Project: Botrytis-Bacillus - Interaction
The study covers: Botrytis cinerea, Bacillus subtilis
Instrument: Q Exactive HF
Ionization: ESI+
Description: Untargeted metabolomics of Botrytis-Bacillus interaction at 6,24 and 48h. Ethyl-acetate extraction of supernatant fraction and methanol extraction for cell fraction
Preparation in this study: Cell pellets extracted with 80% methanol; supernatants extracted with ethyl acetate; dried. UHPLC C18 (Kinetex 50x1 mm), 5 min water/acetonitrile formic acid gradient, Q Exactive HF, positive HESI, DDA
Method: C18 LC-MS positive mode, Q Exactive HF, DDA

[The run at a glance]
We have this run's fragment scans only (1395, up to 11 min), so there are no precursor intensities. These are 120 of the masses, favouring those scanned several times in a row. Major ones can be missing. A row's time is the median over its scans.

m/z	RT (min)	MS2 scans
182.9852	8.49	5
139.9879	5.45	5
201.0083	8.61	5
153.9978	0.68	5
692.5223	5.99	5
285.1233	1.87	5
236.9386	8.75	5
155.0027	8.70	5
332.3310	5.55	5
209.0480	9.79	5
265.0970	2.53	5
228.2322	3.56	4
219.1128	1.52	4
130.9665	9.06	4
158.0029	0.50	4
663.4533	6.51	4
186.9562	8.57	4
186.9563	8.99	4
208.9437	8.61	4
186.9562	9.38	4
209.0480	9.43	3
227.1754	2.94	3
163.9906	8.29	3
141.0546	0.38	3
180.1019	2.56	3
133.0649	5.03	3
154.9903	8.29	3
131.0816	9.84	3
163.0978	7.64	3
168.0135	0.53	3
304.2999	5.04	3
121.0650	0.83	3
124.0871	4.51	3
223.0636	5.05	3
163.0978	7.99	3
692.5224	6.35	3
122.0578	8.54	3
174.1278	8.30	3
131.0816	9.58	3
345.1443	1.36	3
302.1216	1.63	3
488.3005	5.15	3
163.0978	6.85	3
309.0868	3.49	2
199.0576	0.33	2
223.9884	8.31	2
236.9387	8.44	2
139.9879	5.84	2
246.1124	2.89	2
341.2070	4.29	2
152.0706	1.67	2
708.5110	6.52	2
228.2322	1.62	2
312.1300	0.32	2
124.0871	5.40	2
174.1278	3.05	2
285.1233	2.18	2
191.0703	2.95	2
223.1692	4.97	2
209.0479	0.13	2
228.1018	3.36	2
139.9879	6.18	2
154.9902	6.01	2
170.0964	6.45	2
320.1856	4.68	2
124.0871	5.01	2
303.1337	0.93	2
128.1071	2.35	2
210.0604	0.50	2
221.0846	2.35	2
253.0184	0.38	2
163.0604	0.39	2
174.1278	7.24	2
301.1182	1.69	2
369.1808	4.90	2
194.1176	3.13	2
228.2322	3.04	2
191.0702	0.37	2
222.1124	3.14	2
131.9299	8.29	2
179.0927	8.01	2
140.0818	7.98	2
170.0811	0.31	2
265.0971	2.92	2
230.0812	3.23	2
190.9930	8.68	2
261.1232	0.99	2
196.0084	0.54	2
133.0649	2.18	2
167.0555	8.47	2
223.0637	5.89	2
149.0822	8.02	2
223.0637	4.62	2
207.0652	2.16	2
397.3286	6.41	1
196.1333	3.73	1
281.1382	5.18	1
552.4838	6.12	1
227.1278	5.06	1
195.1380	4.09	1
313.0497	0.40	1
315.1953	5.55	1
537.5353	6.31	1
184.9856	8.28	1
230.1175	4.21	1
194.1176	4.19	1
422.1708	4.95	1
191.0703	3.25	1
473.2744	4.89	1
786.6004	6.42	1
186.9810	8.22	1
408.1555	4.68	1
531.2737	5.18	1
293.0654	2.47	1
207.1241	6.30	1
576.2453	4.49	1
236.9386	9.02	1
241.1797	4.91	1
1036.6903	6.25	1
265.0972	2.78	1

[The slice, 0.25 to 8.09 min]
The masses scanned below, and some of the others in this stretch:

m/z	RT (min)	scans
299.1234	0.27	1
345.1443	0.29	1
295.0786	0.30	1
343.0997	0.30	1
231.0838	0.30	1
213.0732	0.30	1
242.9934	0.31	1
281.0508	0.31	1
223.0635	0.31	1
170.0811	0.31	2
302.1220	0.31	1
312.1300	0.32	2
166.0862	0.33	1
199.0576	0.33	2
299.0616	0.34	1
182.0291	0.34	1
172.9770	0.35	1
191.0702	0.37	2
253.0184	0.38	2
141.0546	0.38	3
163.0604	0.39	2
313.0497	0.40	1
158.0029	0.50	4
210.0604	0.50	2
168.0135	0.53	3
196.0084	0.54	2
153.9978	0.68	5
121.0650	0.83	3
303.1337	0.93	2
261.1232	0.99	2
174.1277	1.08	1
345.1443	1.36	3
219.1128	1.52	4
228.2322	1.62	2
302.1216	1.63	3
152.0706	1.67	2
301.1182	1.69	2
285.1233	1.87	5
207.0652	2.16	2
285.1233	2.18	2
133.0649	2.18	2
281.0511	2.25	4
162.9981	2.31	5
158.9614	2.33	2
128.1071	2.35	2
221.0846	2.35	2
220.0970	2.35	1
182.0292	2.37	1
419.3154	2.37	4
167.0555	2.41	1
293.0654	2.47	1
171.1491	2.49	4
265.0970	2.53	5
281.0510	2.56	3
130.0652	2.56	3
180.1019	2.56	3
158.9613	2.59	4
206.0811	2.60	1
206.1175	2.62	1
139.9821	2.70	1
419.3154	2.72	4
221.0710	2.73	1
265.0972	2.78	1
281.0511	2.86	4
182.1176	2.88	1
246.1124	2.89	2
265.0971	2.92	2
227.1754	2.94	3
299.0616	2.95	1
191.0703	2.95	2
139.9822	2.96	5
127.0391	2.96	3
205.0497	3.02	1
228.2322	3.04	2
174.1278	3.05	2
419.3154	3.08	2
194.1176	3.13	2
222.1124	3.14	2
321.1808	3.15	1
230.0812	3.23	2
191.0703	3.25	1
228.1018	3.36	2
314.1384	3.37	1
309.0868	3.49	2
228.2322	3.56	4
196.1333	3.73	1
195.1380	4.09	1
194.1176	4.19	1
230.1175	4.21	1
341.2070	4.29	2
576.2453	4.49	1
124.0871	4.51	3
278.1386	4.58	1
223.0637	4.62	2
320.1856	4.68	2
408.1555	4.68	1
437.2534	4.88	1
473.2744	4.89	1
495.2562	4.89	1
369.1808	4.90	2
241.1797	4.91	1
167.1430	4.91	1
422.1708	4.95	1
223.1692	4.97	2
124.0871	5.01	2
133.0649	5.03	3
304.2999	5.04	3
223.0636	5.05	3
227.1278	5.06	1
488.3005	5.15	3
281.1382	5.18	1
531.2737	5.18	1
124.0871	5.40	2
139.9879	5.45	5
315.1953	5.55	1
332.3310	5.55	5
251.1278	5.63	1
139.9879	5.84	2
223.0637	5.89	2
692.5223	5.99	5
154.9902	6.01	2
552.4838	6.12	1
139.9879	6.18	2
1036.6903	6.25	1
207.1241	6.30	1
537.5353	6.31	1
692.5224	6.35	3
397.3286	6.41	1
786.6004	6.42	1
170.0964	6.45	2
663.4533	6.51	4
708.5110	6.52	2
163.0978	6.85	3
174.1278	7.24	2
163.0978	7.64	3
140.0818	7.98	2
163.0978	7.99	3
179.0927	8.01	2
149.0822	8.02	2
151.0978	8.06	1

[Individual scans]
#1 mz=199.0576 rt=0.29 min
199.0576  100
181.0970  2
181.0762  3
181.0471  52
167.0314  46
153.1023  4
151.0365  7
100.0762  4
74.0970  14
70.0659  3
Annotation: C7H12NaO5+; most likely C7H12O5 as [M+Na]+. No structure assigned.
Peak formulas, by exact mass: 199.0576: C7H12NaO5+ precursor | 181.0471: C7H10NaO4+ (loss of H2O) | 167.0314: C6H8NaO4+ (loss of CH4O) | 151.0365: C6H8NaO3+ (loss of CH4O2)

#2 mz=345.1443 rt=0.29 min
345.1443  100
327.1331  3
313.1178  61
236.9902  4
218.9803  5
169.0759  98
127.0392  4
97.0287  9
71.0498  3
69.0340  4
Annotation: C18H21N2O5+; most likely C18H20N2O5 as [M+H]+. No structure assigned.
Peak formulas, by exact mass: 345.1443: C18H21N2O5+ precursor | 313.1178: C17H17N2O4+ (loss of CH4O) | 169.0759: C11H9N2+ | 97.0287: C5H5O2+

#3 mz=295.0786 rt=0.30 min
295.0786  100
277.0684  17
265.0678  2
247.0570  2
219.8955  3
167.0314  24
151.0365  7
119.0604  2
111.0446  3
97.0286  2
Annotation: C12H16NaO7+; most likely C12H16O7 as [M+Na]+. No structure assigned.
Peak formulas, by exact mass: 295.0786: C12H16NaO7+ precursor | 277.0684: C12H14NaO6+ (loss of H2O) | 265.0678: C11H14NaO6+ (loss of CH2O) | 167.0314: C6H8NaO4+ | 151.0365: C6H8NaO3+ | 111.0446: C6H7O2+ | 97.0286: C5H5O2+

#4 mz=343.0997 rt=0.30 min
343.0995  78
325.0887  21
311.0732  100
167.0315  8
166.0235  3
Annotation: C13H20NaO9+; most likely C13H20O9 as [M+Na]+. No structure assigned.

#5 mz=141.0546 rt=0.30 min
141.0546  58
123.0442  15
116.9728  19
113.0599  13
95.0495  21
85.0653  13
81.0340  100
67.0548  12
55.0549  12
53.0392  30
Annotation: C7H9O3+; most likely C7H8O3 as [M+H]+. No structure assigned.
Peak formulas, by exact mass: 141.0546: C7H9O3+ precursor | 123.0442: C7H7O2+ (loss of H2O) | 113.0599: C6H9O2+ (loss of CO) | 95.0495: C6H7O+ (loss of CH2O2) | 85.0653: C5H9O+ (loss of C2O2) | 81.0340: C5H5O+ (loss of C2H4O2) | 67.0548: C5H7+ (loss of C2H2O3) | 55.0549: C4H7+ (loss of C3H2O3) | 53.0392: C4H5+ (loss of C3H4O3)
Possible structures for C7H8O3 [M+H]+ (probability): COCc1ccc(C=O)o1 0.10 | 4-methoxycyclohex-4-ene-1,2-dione, COC1=CCC(=O)C(=O)C1 0.04 | 4-methoxycyclohex-4-ene-1,3-dione, COC1=CCC(=O)CC1=O 0.03 | something else 0.83

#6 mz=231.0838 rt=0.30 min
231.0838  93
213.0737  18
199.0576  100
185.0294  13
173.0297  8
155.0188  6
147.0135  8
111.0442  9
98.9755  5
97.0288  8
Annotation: Tentative composition C8H16NaO6+.
Peak formulas, by exact mass: 231.0838: C8H16NaO6+ precursor | 213.0737: C8H14NaO5+ (loss of H2O) | 199.0576: C7H12NaO5+ (loss of CH4O) | 111.0442: C6H7O2+ | 97.0288: C5H5O2+

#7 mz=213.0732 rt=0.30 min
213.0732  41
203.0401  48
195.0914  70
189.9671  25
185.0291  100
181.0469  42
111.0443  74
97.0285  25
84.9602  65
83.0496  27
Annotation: Tentative composition C8H14NaO5+. A better scan would help confirm this. Much of the strong signal is not assigned to this ion.

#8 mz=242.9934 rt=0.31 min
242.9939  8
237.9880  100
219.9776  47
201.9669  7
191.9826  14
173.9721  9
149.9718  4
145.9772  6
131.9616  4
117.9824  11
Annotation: Likely inorganic or metal-containing ion.

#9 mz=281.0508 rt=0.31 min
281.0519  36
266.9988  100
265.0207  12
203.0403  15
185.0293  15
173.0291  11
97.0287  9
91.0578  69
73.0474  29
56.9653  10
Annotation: Likely siloxane background ion.

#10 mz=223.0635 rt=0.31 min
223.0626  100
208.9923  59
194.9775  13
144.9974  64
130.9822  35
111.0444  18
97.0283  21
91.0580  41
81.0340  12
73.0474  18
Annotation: Low-mass fragments fit 81.0340 C5H5O+.

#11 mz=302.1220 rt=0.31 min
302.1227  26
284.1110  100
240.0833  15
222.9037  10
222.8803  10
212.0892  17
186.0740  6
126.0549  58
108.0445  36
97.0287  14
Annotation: C11H21NNaO7+; most likely C11H21NO7 as [M+Na]+. No structure assigned. A better scan would help confirm this.
Peak formulas, by exact mass: 302.1227: C11H21NNaO7+ precursor | 284.1110: C11H19NNaO6+ (loss of H2O) | 212.0892: C8H15NNaO4+ (loss of C3H6O3) | 186.0740: C6H13NNaO4+ | 126.0549: C6H8NO2+ | 108.0445: C6H6NO+ | 97.0287: C5H5O2+

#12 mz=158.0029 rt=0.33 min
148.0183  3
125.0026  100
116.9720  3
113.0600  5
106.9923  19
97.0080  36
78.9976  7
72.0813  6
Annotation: No confident match or formula.

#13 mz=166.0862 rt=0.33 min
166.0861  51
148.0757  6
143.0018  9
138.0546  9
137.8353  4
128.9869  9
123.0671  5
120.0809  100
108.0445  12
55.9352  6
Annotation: [M+H]+ of C9H11NO2, probably Phenylalanine, NC(Cc1ccccc1)C(=O)O.
Peak formulas, by exact mass: 166.0861: C9H12NO2+ precursor | 148.0757: C9H10NO+ (loss of H2O) | 138.0546: C7H8NO2+ (loss of C2H4) | 120.0809: C8H10N+ phenylalanine immonium | 108.0445: C6H6NO+ (loss of C3H6O)
Possible structures for C9H11NO2 [M+H]+ (probability): Phenylalanine, NC(Cc1ccccc1)C(=O)O 0.74 | something else 0.26

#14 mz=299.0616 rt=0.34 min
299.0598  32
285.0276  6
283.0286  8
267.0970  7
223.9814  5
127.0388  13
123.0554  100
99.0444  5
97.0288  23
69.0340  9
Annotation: Candidate ion formulas, none certain: C12H16N2O3PS+ 0.09. Low-mass fragments fit 97.0288 C5H5O2+, 69.0340 C4H5O+.

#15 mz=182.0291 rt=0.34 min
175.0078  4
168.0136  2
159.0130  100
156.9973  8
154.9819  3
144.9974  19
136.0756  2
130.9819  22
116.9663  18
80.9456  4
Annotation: Likely inorganic or metal-containing ion. A better scan would help confirm this.

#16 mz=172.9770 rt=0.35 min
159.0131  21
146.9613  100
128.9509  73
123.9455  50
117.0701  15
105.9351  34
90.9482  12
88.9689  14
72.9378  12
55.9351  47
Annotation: Likely inorganic or metal-containing ion.

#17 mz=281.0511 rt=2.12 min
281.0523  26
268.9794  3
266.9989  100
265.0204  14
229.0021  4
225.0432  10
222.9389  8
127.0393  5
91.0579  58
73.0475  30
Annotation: Likely siloxane background ion.

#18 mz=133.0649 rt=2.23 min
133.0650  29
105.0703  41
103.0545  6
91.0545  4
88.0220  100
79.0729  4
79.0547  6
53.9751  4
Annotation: Composition C9H9O+; not identified further. Much of the strong signal is not assigned to this ion.

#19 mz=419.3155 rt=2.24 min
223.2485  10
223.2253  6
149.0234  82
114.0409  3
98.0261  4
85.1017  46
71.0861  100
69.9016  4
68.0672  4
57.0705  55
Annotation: C26H43O4+; most likely C26H42O4 as [M+H]+. No structure assigned.
Peak formulas, by exact mass: 149.0234: C8H5O3+ | 85.1017: C6H13+ | 71.0861: C5H11+ | 57.0705: C4H9+

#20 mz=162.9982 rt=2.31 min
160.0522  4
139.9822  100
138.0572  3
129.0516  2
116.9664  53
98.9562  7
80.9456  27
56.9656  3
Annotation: Likely inorganic or metal-containing ion.

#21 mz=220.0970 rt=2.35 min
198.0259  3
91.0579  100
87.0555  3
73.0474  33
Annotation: Tentative composition C12H14NO3+. Possibly formed in the source. Much of the strong signal is not assigned to this ion.

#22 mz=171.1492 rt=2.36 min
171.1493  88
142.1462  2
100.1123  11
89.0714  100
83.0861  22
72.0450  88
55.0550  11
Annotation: C9H19N2O+; most likely C9H18N2O as [M+H]+. No structure assigned.
Peak formulas, by exact mass: 171.1493: C9H19N2O+ precursor | 100.1123: C6H14N+ (loss of C3H5NO) | 89.0714: C3H9N2O+ (loss of C6H10) | 83.0861: C6H11+ (loss of C3H8N2O) | 72.0450: C3H6NO+ (loss of C6H13N) | 55.0550: C4H7+
Possible structures for C9H18N2O [M+H]+ (probability): 3-Cyclohexyl-1,1-dimethylurea, CN(C)C(=O)NC1CCCCC1 0.28 | something else 0.72

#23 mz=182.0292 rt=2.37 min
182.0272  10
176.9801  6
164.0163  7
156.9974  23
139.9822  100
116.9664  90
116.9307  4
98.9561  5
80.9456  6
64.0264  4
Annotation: Likely inorganic or metal-containing ion.

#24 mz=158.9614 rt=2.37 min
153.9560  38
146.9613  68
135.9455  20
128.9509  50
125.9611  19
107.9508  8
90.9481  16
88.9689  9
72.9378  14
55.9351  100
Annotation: Likely salt cluster ion.

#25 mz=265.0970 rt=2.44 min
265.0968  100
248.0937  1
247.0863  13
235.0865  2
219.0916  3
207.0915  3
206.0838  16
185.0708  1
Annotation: [M+H]+ of C16H12N2O2, probably Perlolyrine, OCc1ccc(-c2nccc3c2[nH]c2ccccc23)o1.
Peak formulas, by exact mass: 265.0968: C16H13N2O2+ precursor | 247.0863: C16H11N2O+ (loss of H2O) | 235.0865: C15H11N2O+ (loss of CH2O) | 219.0916: C15H11N2+ (loss of CH2O2) | 207.0915: C14H11N2+ (loss of C2H2O2) | 206.0838: C14H10N2+• | 185.0708: C11H9N2O+ (loss of C5H4O)
Possible structures for C16H12N2O2 [M+H]+ (probability): Perlolyrine, OCc1ccc(-c2nccc3c2[nH]c2ccccc23)o1 0.73 | something else 0.27

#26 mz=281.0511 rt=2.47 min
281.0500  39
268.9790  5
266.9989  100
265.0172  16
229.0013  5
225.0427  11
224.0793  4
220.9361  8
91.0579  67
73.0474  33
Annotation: Likely siloxane background ion.

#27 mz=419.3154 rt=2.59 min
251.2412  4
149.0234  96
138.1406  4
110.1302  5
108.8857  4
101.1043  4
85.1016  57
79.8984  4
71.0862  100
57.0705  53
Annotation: C26H43O4+; most likely C26H42O4 as [M+H]+. No structure assigned.
Peak formulas, by exact mass: 149.0234: C8H5O3+ | 85.1016: C6H13+ | 71.0862: C5H11+ | 57.0705: C4H9+

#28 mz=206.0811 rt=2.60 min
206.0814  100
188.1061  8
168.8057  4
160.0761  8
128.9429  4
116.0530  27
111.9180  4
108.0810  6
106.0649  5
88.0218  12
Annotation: Composition C11H12NO3+; not identified further. A better scan would help confirm this.

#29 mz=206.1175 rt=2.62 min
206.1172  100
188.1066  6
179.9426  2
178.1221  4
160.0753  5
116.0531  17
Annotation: C12H16NO2+; most likely C12H15NO2 as [M+H]+. No structure assigned.

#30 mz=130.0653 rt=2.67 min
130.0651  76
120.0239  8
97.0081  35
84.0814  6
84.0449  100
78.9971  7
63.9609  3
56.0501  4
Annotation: Tentative composition C9H8N+. Much of the strong signal is not assigned to this ion.

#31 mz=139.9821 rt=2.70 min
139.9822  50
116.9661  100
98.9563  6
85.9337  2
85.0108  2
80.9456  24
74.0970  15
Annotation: Likely inorganic or metal-containing ion.

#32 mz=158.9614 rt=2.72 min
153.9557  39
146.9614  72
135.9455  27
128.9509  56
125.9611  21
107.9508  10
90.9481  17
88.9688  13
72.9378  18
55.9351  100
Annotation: Likely salt cluster ion.

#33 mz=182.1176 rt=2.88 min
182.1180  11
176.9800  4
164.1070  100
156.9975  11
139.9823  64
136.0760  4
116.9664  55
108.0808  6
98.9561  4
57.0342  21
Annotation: C10H16NO2+; most likely C10H15NO2 as [M+H]+. No structure assigned.

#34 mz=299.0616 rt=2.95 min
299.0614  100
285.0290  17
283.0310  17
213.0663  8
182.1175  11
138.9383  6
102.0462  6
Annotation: Tentative composition C12H16N2O3PS+. A better scan would help confirm this.

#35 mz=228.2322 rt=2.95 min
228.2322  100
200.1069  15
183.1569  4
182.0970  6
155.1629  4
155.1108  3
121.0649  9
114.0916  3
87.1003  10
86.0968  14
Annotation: Composition C14H30NO+; not identified further. A better scan would help confirm this.

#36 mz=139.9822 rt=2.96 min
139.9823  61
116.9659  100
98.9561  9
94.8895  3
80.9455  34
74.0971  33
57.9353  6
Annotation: Likely inorganic or metal-containing ion.

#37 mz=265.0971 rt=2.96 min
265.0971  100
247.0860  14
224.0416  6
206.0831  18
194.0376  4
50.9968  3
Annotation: Composition C16H13N2O2+; not identified further. A better scan would help confirm this.

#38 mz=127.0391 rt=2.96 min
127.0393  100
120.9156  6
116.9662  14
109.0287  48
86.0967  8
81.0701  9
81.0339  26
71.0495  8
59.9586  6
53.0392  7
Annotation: Neutral losses: H2O to 109.0287, CH2O2 to 81.0339, C2H2O3 to 53.0392. Low-mass fragments fit 109.0287 C6H5O2+, 81.0339 C5H5O+, 71.0495 C4H7O+.

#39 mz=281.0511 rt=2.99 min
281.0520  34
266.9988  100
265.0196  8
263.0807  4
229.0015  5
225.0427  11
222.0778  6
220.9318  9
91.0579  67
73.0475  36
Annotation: Likely siloxane background ion.

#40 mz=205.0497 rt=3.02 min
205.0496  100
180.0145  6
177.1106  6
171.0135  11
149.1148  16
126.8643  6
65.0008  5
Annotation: Composition C11H9O4+; not identified further. A better scan would help confirm this.

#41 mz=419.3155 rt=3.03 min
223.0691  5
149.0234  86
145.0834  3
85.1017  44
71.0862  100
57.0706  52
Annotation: C26H43O4+; most likely C26H42O4 as [M+H]+. No structure assigned. Class: Benzene and substituted derivatives.
Peak formulas, by exact mass: 149.0234: C8H5O3+ | 85.1017: C6H13+ | 71.0862: C5H11+ | 57.0706: C4H9+

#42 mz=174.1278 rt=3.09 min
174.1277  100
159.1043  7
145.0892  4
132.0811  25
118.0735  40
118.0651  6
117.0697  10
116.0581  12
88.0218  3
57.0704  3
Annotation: C12H16N+; most likely C12H15N as [M+H]+. No structure assigned.

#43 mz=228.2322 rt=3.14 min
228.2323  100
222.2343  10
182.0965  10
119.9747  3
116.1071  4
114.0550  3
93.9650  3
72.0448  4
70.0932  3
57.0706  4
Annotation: C14H30NO+; most likely C14H29NO as [M+H]+. No structure assigned.

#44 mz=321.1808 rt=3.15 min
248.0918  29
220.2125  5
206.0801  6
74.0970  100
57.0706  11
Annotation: C17H25N2O4+; most likely C17H24N2O4 as [M+H]+. No structure assigned.
Peak formulas, by exact mass: 248.0918: C13H14NO4+ (loss of C4H11N) | 74.0970: C4H12N+ | 57.0706: C4H9+

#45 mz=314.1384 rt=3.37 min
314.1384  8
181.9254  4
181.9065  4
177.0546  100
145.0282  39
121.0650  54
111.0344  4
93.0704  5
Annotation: Composition C18H20NO4+; not identified further.
Peak formulas, by exact mass: 314.1384: C18H20NO4+ precursor | 177.0546: C10H9O3+ | 145.0282: C9H5O2+ | 121.0650: C8H9O+ | 93.0704: C7H9+

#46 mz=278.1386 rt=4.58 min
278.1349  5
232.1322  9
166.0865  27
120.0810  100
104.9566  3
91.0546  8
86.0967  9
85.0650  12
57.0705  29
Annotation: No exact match. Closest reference: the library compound, CCCC=CC(=O)NC(Cc1ccccc1)C(=O)O ([M+H]+ 262.1438), shifted by +15.9949 (+O). Formula C15H19NO4, [M+H]+. Most simply an extra oxygen (hydroxylated or oxidized form), position undetermined. The link is tentative.
Peak formulas, by exact mass: 166.0865: C9H12NO2+ | 120.0810: C8H10N+ | 91.0546: C7H7+ | 86.0967: C5H12N+ | 85.0650: C5H9O+ | 57.0705: C4H9+

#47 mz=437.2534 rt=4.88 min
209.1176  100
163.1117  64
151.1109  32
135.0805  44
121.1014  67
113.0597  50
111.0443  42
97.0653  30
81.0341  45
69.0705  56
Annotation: Composition C24H37O7+; not identified further.
Peak formulas, by exact mass: 209.1176: C12H17O3+ | 163.1117: C11H15O+ | 135.0805: C9H11O+ | 121.1014: C9H13+ | 113.0597: C6H9O2+ | 111.0443: C6H7O2+ | 97.0653: C6H9O+ | 81.0341: C5H5O+ | 69.0705: C5H9+

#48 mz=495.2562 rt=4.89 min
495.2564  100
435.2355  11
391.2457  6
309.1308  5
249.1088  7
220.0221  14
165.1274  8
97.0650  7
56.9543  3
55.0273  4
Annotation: C24H40NaO9+; most likely C24H40O9 as [M+Na]+. No structure assigned.
Peak formulas, by exact mass: 495.2564: C24H40NaO9+ precursor | 435.2355: C22H36NaO7+ (loss of C2H4O2) | 391.2457: C21H36NaO5+ | 309.1308: C14H22NaO6+ | 220.0221: C7H8O8+• | 165.1274: C11H17O+ | 97.0650: C6H9O+
Possible structures for C24H40O9 [M+Na]+ (probability): 3-O-acetylhomobotcinolide, CCCCCCC(O)C=CC(=O)OC1C(C)OC(=O)C(C)C(OC(C)=O)C(C)(O)C(O)C1C 0.43 | 3-O-Acetylbotcineric acid, CCCCCCC(O)C=CC(=O)OC1C(C)OC(C)(C(OC(C)=O)C(C)C(=O)O)C(O)C1C 0.14 | something else 0.43

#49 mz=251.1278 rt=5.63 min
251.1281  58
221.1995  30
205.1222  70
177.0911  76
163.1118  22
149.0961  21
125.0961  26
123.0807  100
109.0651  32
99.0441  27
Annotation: Composition C14H19O4+; not identified further.
Peak formulas, by exact mass: 251.1281: C14H19O4+ precursor | 205.1222: C13H17O2+ (loss of CH2O2) | 177.0911: C11H13O2+ (loss of C3H6O2) | 163.1118: C11H15O+ (loss of C3H4O3) | 149.0961: C10H13O+ | 125.0961: C8H13O+ | 123.0807: C8H11O+ | 109.0651: C7H9O+ | 99.0441: C5H7O2+

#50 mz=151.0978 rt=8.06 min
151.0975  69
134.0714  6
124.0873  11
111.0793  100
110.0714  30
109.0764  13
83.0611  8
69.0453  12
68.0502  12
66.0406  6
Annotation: Composition C7H11N4+; not identified further.
Peak formulas, by exact mass: 151.0975: C7H11N4+ precursor | 134.0714: C7H8N3+ (loss of NH3) | 124.0873: C6H10N3+ (loss of HCN) | 110.0714: C5H8N3+ (loss of C2H3N) | 109.0764: C6H9N2+ (loss of CH2N2) | 83.0611: C4H7N2+ (loss of C3H4N2) | 69.0453: C3H5N2+ (loss of C4H6N2) | 68.0502: C4H6N+ (loss of C3H5N3)

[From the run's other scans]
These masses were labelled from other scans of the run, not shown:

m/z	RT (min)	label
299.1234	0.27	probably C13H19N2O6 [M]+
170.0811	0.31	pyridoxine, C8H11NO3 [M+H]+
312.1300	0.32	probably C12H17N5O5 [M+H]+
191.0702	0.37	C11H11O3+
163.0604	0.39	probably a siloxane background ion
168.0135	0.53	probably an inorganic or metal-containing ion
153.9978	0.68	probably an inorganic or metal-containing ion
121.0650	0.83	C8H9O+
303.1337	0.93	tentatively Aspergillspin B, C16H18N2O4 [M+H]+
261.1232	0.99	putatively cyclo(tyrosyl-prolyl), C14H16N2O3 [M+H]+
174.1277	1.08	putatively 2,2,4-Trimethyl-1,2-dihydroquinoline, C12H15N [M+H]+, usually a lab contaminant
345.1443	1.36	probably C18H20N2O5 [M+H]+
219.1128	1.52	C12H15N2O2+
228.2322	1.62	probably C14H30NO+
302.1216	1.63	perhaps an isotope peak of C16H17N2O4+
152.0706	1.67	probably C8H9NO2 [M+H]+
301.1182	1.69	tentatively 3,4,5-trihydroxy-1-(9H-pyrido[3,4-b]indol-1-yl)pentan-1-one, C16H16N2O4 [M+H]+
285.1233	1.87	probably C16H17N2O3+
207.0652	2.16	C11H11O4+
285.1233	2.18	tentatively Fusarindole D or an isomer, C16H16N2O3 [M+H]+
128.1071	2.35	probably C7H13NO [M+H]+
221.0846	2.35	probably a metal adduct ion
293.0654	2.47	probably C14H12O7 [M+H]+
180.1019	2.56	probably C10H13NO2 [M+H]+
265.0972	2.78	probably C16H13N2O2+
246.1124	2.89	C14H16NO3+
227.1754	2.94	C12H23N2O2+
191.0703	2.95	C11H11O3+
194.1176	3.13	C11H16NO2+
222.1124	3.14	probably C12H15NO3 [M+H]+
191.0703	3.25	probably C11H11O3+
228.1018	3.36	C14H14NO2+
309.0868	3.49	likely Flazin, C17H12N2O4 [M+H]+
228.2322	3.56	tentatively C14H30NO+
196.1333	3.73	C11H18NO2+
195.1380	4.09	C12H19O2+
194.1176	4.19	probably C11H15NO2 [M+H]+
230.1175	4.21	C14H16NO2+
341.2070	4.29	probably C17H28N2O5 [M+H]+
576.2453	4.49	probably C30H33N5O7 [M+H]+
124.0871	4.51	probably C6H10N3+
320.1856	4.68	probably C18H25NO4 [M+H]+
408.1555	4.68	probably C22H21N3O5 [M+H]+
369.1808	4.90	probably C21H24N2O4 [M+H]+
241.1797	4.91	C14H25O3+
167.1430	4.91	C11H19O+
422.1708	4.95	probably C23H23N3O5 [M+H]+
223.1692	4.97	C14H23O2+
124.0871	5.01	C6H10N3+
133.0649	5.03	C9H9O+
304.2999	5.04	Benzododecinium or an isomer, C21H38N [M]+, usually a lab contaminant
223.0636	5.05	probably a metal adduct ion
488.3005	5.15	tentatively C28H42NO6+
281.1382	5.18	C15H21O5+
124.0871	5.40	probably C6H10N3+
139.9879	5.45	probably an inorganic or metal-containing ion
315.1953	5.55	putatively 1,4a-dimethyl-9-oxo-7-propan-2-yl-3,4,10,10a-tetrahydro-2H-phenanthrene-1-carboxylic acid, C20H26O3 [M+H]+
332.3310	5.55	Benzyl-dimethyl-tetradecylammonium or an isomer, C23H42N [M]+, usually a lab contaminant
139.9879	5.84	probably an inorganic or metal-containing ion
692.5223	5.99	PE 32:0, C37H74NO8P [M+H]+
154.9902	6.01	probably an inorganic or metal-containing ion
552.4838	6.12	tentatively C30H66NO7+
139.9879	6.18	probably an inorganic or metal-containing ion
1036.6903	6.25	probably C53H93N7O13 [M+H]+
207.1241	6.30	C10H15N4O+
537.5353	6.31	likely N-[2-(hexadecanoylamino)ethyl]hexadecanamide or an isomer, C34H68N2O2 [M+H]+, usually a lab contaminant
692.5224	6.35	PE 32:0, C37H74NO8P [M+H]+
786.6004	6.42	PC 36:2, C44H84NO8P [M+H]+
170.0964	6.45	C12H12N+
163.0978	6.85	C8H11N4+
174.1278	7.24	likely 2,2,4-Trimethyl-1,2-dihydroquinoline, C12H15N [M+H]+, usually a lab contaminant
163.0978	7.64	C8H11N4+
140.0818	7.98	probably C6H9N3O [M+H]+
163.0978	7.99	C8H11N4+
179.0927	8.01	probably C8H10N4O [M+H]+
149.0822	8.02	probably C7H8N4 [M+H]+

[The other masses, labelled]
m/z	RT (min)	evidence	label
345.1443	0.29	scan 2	probably C18H20N2O5 [M+H]+
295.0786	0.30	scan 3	probably C12H16O7 [M+Na]+
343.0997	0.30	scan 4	probably C13H20O9 [M+Na]+
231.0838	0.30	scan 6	tentatively C8H16NaO6+
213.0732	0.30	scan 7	tentatively C8H14NaO5+ (the spectrum may be mixed)
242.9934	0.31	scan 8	probably an inorganic or metal-containing ion
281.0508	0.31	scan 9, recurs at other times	probably a siloxane background ion (perhaps background, or a peak's tail)
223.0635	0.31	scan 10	unknown
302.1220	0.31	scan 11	probably C11H21NO7 [M+Na]+
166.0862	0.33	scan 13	likely Phenylalanine, C9H11NO2 [M+H]+
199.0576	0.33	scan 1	probably C7H12O5 [M+Na]+
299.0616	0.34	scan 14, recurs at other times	unknown (perhaps background, or a peak's tail)
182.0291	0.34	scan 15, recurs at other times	probably an inorganic or metal-containing ion (perhaps background, or a peak's tail)
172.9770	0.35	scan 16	probably an inorganic or metal-containing ion
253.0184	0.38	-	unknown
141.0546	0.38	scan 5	probably C7H8O3 [M+H]+
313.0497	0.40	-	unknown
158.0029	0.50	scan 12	unknown
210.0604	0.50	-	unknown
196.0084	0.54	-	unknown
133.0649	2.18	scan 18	probably C9H9O+ (the spectrum may be mixed)
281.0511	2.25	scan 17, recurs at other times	probably a siloxane background ion (perhaps background, or a peak's tail)
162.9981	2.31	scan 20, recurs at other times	probably an inorganic or metal-containing ion (perhaps background, or a peak's tail)
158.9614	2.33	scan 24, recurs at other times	probably a salt cluster ion (perhaps background, or a peak's tail)
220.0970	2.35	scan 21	tentatively C12H14NO3+ (the spectrum may be mixed)
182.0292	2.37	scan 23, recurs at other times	probably an inorganic or metal-containing ion (perhaps background, or a peak's tail)
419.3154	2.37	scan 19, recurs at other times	probably C26H42O4 [M+H]+ (perhaps background, or a peak's tail)
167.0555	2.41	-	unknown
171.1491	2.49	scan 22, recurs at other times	probably C9H18N2O [M+H]+ (perhaps background, or a peak's tail)
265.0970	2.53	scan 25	likely Perlolyrine, C16H12N2O2 [M+H]+
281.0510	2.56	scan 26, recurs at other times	probably a siloxane background ion (perhaps background, or a peak's tail)
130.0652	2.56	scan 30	tentatively C9H8N+ (the spectrum may be mixed)
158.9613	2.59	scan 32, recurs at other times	probably a salt cluster ion (perhaps background, or a peak's tail)
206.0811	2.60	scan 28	probably C11H12NO3+
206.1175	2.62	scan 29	probably C12H15NO2 [M+H]+
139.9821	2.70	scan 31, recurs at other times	probably an inorganic or metal-containing ion (perhaps background, or a peak's tail)
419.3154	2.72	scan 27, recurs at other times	probably C26H42O4 [M+H]+ (perhaps background, or a peak's tail)
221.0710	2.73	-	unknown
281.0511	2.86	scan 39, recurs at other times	probably a siloxane background ion (perhaps background, or a peak's tail)
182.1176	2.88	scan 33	probably C10H15NO2 [M+H]+
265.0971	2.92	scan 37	probably C16H13N2O2+
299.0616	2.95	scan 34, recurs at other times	tentatively C12H16N2O3PS+ (perhaps background, or a peak's tail)
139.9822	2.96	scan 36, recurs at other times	probably an inorganic or metal-containing ion (perhaps background, or a peak's tail)
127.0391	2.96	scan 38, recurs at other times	unknown (perhaps background, or a peak's tail)
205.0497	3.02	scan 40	probably C11H9O4+
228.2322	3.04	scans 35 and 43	probably C14H29NO [M+H]+
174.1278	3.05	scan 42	probably C12H15N [M+H]+
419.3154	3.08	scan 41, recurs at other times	probably C26H42O4 [M+H]+ (perhaps background, or a peak's tail)
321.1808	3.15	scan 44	probably C17H24N2O4 [M+H]+
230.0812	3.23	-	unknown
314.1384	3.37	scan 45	C18H20NO4+
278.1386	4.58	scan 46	probably C15H19NO4 [M+H]+
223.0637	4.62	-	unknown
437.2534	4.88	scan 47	C24H37O7+
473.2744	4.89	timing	probably [M+H]+ of the molecule that gives 495.2562 (C24H40O9)
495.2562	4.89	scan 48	probably C24H40O9 [M+Na]+
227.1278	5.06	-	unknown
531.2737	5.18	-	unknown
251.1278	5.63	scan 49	C14H19O4+
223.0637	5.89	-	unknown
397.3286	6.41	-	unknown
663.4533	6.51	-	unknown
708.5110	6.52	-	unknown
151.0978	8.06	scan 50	C7H11N4+

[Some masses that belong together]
- At 4.89 min, 2 masses probably come from one molecule, C24H40O9: 495.2562 [M+Na]+ and 473.2744 [M+H]+.